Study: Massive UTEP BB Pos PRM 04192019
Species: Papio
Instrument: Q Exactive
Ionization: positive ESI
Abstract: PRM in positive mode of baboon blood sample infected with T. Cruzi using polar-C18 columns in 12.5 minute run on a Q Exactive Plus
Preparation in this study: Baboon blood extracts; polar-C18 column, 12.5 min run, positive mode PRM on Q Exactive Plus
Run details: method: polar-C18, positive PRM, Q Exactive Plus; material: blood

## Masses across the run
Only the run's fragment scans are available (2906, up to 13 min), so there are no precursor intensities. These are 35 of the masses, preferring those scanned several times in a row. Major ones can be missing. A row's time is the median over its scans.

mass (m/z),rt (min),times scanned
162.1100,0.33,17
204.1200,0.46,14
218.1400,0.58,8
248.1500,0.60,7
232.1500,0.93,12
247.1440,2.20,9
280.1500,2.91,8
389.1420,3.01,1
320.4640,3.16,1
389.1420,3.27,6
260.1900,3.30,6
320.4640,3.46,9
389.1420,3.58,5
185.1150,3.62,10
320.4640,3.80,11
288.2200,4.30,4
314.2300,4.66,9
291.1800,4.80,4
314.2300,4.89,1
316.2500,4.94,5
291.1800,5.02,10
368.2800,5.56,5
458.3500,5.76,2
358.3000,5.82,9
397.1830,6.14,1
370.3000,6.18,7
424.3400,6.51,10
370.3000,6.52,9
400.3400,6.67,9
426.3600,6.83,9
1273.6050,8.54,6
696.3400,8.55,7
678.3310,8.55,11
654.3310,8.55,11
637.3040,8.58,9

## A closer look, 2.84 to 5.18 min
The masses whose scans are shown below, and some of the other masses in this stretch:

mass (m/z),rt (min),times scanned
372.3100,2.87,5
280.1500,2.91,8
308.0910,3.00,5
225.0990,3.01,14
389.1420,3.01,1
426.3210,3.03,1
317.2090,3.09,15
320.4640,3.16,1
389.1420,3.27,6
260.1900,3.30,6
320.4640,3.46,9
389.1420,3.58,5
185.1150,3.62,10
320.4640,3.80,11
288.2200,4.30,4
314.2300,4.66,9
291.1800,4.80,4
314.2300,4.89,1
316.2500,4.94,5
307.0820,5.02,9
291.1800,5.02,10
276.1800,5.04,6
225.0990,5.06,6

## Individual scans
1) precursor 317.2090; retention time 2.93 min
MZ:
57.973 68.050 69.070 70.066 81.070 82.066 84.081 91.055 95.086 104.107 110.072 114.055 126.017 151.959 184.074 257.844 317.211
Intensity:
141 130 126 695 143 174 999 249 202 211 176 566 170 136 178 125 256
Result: Tentative composition C15H29N2O5+. A better scan would help confirm this.
Structure candidates for C15H28N2O5 [M+H]+, most likely first:
- 9-[[(5S)-5-amino-5-carboxypentyl]amino]-9-oxononanoic acid, NC(CCCCNC(=O)CCCCCCCC(=O)O)C(=O)O (25%)
- 9-[[(1S)-5-amino-1-carboxypentyl]amino]-9-oxononanoic acid, NCCCCC(NC(=O)CCCCCCCC(=O)O)C(=O)O (in silico) (6%)
- other (69%)
Fragment ions:
- 317.211 = precursor
- 114.055 = C5H8NO2+
- 104.107 = C5H14NO+
- 95.086 = C7H11+
- 91.055 = C7H7+
- 84.081 = C5H10N+
- 82.066 = C5H8N+
- 81.070 = C6H9+
- 70.066 = C4H8N+
- 69.070 = C5H9+
- 68.050 = C4H6N+

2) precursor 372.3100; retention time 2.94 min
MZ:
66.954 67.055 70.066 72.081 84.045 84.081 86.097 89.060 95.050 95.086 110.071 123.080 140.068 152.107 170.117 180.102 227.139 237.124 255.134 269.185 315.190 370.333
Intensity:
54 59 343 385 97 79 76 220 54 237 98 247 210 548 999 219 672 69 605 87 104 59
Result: Ion formula C21H42NO4+; adduct and structure open. A better scan would help confirm this.
Fragment ions:
- 180.102 = C10H14NO2+
- 170.117 = C9H16NO2+
- 152.107 = C9H14NO+
- 123.080 = C8H11O+
- 95.086 = C7H11+
- 95.050 = C6H7O+
- 86.097 = C5H12N+
- 84.081 = C5H10N+
- 84.045 = C4H6NO+
- 72.081 = C4H10N+
- 70.066 = C4H8N+
- 67.055 = C5H7+

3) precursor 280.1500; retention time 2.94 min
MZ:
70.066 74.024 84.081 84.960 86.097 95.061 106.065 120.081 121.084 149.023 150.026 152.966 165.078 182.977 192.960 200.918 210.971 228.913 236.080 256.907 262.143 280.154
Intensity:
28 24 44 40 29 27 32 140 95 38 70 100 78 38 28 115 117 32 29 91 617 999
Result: Likely inorganic or metal-containing ion. A better scan would help confirm this.

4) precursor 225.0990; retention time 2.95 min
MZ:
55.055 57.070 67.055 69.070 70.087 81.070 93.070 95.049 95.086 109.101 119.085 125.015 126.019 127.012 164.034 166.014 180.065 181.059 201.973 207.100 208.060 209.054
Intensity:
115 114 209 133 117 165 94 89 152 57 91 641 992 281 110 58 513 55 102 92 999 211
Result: By mass alone: 95.086 C7H11+, 93.070 C7H9+, 81.070 C6H9+, 69.070 C5H9+, 67.055 C5H7+, 57.070 C4H9+, 55.055 C4H7+.

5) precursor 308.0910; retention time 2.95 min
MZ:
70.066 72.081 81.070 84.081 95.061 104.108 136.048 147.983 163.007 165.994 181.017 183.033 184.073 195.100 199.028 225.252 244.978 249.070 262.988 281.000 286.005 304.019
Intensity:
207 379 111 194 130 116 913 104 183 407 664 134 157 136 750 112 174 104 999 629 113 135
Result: By mass alone: 104.108 C5H14NO+, 95.061 C5H7N2+, 84.081 C5H10N+, 81.070 C6H9+, 72.081 C4H10N+, 70.066 C4H8N+. Commonly read as 84.081 (lysine or pipecolate immonium), 70.066 (proline immonium), though other structures fit.

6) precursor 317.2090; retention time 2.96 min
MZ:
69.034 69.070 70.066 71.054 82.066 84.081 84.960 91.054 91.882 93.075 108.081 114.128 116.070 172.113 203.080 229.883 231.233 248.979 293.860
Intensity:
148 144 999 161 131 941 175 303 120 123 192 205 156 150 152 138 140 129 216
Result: Tentative composition C15H29N2O5+. A better scan would help confirm this.
Structure candidates for C15H28N2O5 [M+H]+, most likely first:
- 9-[[(5S)-5-amino-5-carboxypentyl]amino]-9-oxononanoic acid, NC(CCCCNC(=O)CCCCCCCC(=O)O)C(=O)O (25%)
- 9-[[(1S)-5-amino-1-carboxypentyl]amino]-9-oxononanoic acid, NCCCCC(NC(=O)CCCCCCCC(=O)O)C(=O)O (in silico) (6%)
- other (69%)
Fragment ions:
- 172.113 = C12H14N+
- 116.070 = C5H10NO2+
- 114.128 = C7H16N+
- 108.081 = C7H10N+
- 91.054 = C7H7+
- 84.081 = C5H10N+
- 82.066 = C5H8N+
- 70.066 = C4H8N+
- 69.070 = C5H9+
- 69.034 = C4H5O+

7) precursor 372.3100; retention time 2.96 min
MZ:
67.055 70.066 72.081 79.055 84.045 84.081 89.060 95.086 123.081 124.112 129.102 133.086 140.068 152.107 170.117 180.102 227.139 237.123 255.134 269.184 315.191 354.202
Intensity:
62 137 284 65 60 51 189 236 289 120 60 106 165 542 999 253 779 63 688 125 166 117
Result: Tentative composition C21H42NO4+. A better scan would help confirm this.
Fragment ions:
- 180.102 = C10H14NO2+
- 170.117 = C9H16NO2+
- 152.107 = C9H14NO+
- 124.112 = C8H14N+
- 123.081 = C8H11O+
- 95.086 = C7H11+
- 84.081 = C5H10N+
- 84.045 = C4H6NO+
- 79.055 = C6H7+
- 72.081 = C4H10N+
- 70.066 = C4H8N+
- 67.055 = C5H7+

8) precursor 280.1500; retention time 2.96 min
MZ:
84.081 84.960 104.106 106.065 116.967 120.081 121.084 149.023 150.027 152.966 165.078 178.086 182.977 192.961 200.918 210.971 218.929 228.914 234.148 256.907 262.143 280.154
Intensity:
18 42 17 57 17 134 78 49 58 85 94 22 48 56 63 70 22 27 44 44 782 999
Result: Likely inorganic or metal-containing ion. A better scan would help confirm this.

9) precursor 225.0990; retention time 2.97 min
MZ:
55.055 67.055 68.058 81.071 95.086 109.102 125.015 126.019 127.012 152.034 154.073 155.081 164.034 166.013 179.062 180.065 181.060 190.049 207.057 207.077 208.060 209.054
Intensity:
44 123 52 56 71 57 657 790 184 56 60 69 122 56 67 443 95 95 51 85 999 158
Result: By mass alone: 126.019 C5H4NO3+, 109.102 C8H13+, 95.086 C7H11+, 81.071 C6H9+, 67.055 C5H7+.

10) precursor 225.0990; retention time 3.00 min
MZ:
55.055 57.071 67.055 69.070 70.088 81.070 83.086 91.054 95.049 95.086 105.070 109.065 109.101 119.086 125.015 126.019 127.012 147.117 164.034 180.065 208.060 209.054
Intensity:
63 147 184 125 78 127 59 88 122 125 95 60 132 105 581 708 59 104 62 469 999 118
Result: By mass alone: 105.070 C8H9+, 95.086 C7H11+, 91.054 C7H7+, 83.086 C6H11+, 81.070 C6H9+, 69.070 C5H9+, 67.055 C5H7+, 57.071 C4H9+, 55.055 C4H7+.

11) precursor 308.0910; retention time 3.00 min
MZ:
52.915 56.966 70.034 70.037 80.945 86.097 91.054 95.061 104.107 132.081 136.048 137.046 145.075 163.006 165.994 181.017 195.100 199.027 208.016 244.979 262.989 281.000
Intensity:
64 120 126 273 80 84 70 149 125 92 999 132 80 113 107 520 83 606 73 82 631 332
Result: By mass alone: 104.107 C5H14NO+, 95.061 C5H7N2+, 91.054 C7H7+, 86.097 C5H12N+.

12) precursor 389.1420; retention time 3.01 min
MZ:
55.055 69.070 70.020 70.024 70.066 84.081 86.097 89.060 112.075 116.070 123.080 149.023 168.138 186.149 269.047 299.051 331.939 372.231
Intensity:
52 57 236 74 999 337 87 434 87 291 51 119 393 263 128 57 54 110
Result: By mass alone: 116.070 C5H10NO2+, 89.060 C4H9O2+, 86.097 C5H12N+, 84.081 C5H10N+, 70.066 C4H8N+, 69.070 C5H9+, 55.055 C4H7+. Commonly read as 89.060 (polyethylene glycol unit), 84.081 (lysine or pipecolate immonium), 70.066 (proline immonium), though other structures fit.

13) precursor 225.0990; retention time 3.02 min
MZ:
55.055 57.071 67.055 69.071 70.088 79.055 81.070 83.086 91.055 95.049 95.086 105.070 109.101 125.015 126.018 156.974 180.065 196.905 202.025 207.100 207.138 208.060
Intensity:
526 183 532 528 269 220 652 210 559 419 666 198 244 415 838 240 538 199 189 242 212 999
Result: By mass alone: 109.101 C8H13+, 105.070 C8H9+, 95.086 C7H11+, 91.055 C7H7+, 83.086 C6H11+, 81.070 C6H9+, 79.055 C6H7+, 69.071 C5H9+, 67.055 C5H7+, 57.071 C4H9+, 55.055 C4H7+. Commonly read as 91.055 (benzyl or tropylium), though other structures fit.

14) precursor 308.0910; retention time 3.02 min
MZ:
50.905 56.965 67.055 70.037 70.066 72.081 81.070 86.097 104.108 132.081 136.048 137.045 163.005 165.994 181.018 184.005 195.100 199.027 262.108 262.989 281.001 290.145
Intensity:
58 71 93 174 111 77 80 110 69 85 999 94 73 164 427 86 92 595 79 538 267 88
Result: By mass alone: 104.108 C5H14NO+, 86.097 C5H12N+, 81.070 C6H9+, 72.081 C4H10N+, 70.066 C4H8N+, 67.055 C5H7+.

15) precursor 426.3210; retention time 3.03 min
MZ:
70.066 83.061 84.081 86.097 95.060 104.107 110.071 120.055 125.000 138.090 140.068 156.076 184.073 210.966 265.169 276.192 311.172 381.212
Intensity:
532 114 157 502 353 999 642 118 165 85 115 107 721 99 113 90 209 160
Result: By mass alone: 104.107 C5H14NO+, 95.060 C5H7N2+, 86.097 C5H12N+, 84.081 C5H10N+, 83.061 C4H7N2+, 70.066 C4H8N+. Commonly read as 104.107 (choline), 84.081 (lysine or pipecolate immonium), 70.066 (proline immonium), though other structures fit.

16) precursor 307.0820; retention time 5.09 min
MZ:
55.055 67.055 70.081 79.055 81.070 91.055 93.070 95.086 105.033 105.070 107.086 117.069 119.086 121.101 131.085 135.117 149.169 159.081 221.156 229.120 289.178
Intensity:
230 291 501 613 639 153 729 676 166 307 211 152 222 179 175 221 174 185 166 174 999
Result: Tentative composition C16H11N4O3+. This spectrum alone may not be enough to confirm it.

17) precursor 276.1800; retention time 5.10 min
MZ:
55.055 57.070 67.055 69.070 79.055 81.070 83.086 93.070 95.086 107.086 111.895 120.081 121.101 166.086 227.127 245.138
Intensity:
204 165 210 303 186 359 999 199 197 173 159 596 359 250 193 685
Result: Ion formula C13H26NO5+; adduct and structure open. A better scan would help confirm this.
Fragment ions:
- 245.138 = C12H21O5+
- 227.127 = C12H19O4+
- 121.101 = C9H13+
- 107.086 = C8H11+
- 95.086 = C7H11+
- 93.070 = C7H9+
- 83.086 = C6H11+
- 81.070 = C6H9+
- 79.055 = C6H7+
- 69.070 = C5H9+
- 67.055 = C5H7+
- 57.070 = C4H9+
- 55.055 = C4H7+

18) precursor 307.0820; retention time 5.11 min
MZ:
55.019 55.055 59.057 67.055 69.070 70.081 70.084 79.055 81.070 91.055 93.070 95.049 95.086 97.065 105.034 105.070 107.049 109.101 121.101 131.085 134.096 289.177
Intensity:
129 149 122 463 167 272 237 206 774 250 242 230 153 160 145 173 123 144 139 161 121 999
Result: Tentative composition C16H11N4O3+. This spectrum alone may not be enough to confirm it.

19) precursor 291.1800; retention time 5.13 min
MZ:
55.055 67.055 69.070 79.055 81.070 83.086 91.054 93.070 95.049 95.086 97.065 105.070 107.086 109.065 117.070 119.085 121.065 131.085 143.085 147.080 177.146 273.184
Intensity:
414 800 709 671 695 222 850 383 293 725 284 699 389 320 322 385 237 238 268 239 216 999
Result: Ion C14H27O6+, likely [M+H]+ of C14H26O6; structure open. A better scan would help confirm this.
Structure candidates for C14H26O6 [M+H]+, most likely first:
- 6-[2-(2-butoxyethoxy)ethoxy]-6-oxohexanoic acid, CCCCOCCOCCOC(=O)CCCCC(=O)O (42%)
- other (58%)
Fragment ions:
- 147.080 = C10H11O+
- 143.085 = C11H11+
- 131.085 = C10H11+
- 121.065 = C8H9O+
- 119.085 = C9H11+
- 117.070 = C9H9+
- 109.065 = C7H9O+
- 107.086 = C8H11+
- 105.070 = C8H9+
- 97.065 = C6H9O+
- 95.086 = C7H11+
- 95.049 = C6H7O+
- 93.070 = C7H9+
- 91.054 = C7H7+
- 83.086 = C6H11+
- 81.070 = C6H9+
- 79.055 = C6H7+
- 69.070 = C5H9+
- 67.055 = C5H7+
- 55.055 = C4H7+

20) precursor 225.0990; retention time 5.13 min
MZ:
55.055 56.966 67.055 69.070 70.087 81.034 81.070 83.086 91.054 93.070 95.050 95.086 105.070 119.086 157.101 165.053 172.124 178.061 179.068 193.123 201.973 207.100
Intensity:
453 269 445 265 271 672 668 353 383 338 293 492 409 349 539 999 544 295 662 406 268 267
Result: By mass alone: 119.086 C9H11+, 105.070 C8H9+, 95.086 C7H11+, 93.070 C7H9+, 91.054 C7H7+, 83.086 C6H11+, 81.070 C6H9+, 69.070 C5H9+, 67.055 C5H7+, 55.055 C4H7+. Commonly read as 91.054 (benzyl or tropylium), though other structures fit. Candidate ion formulas, none certain: C9H13N4O3+, score 0.22.

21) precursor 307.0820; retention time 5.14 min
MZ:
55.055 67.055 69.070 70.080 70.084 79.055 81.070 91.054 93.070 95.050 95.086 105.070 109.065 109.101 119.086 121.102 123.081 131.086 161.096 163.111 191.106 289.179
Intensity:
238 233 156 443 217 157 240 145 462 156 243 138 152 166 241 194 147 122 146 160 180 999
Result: Tentative composition C15H15O7+. This spectrum alone may not be enough to confirm it.
Fragment ions:
- 191.106 = C12H15O2+
- 161.096 = C11H13O+
- 131.086 = C10H11+
- 123.081 = C8H11O+
- 119.086 = C9H11+
- 109.065 = C7H9O+
- 105.070 = C8H9+
- 95.086 = C7H11+
- 95.050 = C6H7O+
- 93.070 = C7H9+
- 91.054 = C7H7+
- 81.070 = C6H9+
- 79.055 = C6H7+
- 69.070 = C5H9+
- 67.055 = C5H7+
- 55.055 = C4H7+

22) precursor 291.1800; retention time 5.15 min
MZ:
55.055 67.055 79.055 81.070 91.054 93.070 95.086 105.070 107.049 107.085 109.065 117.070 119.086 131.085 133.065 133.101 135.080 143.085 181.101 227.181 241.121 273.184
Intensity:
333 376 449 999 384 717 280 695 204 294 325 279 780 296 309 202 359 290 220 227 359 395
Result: Tentative composition C14H27O6+.
Fragment ions:
- 143.085 = C11H11+
- 135.080 = C9H11O+
- 133.101 = C10H13+
- 133.065 = C9H9O+
- 131.085 = C10H11+
- 119.086 = C9H11+
- 117.070 = C9H9+
- 109.065 = C7H9O+
- 107.085 = C8H11+
- 107.049 = C7H7O+
- 105.070 = C8H9+
- 95.086 = C7H11+
- 93.070 = C7H9+
- 91.054 = C7H7+
- 81.070 = C6H9+
- 79.055 = C6H7+
- 67.055 = C5H7+
- 55.055 = C4H7+

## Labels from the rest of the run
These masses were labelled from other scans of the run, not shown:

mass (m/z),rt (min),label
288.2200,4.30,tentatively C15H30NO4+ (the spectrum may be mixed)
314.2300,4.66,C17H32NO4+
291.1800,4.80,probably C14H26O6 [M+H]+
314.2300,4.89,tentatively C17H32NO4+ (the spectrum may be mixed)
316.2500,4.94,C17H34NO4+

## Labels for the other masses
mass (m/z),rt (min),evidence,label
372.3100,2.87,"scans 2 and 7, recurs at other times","probably C21H42NO4+ (perhaps background, or a peak's tail)"
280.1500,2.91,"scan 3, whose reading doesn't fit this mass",unknown
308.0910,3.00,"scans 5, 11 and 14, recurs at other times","unknown (perhaps background, or a peak's tail)"
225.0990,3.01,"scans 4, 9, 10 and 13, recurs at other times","unknown (perhaps background, or a peak's tail)"
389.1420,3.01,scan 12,unknown
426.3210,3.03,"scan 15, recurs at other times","unknown (perhaps background, or a peak's tail)"
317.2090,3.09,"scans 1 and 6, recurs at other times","tentatively C15H29N2O5+ (perhaps background, or a peak's tail)"
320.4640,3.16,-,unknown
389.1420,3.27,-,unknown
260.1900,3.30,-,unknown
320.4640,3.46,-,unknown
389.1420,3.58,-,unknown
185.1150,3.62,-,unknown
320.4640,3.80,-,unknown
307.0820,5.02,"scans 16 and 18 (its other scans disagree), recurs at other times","tentatively C16H11N4O3+ (perhaps background, or a peak's tail)"
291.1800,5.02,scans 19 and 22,probably C14H26O6 [M+H]+
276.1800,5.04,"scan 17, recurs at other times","probably C13H26NO5+ (perhaps background, or a peak's tail)"
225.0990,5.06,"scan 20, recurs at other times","unknown (perhaps background, or a peak's tail)"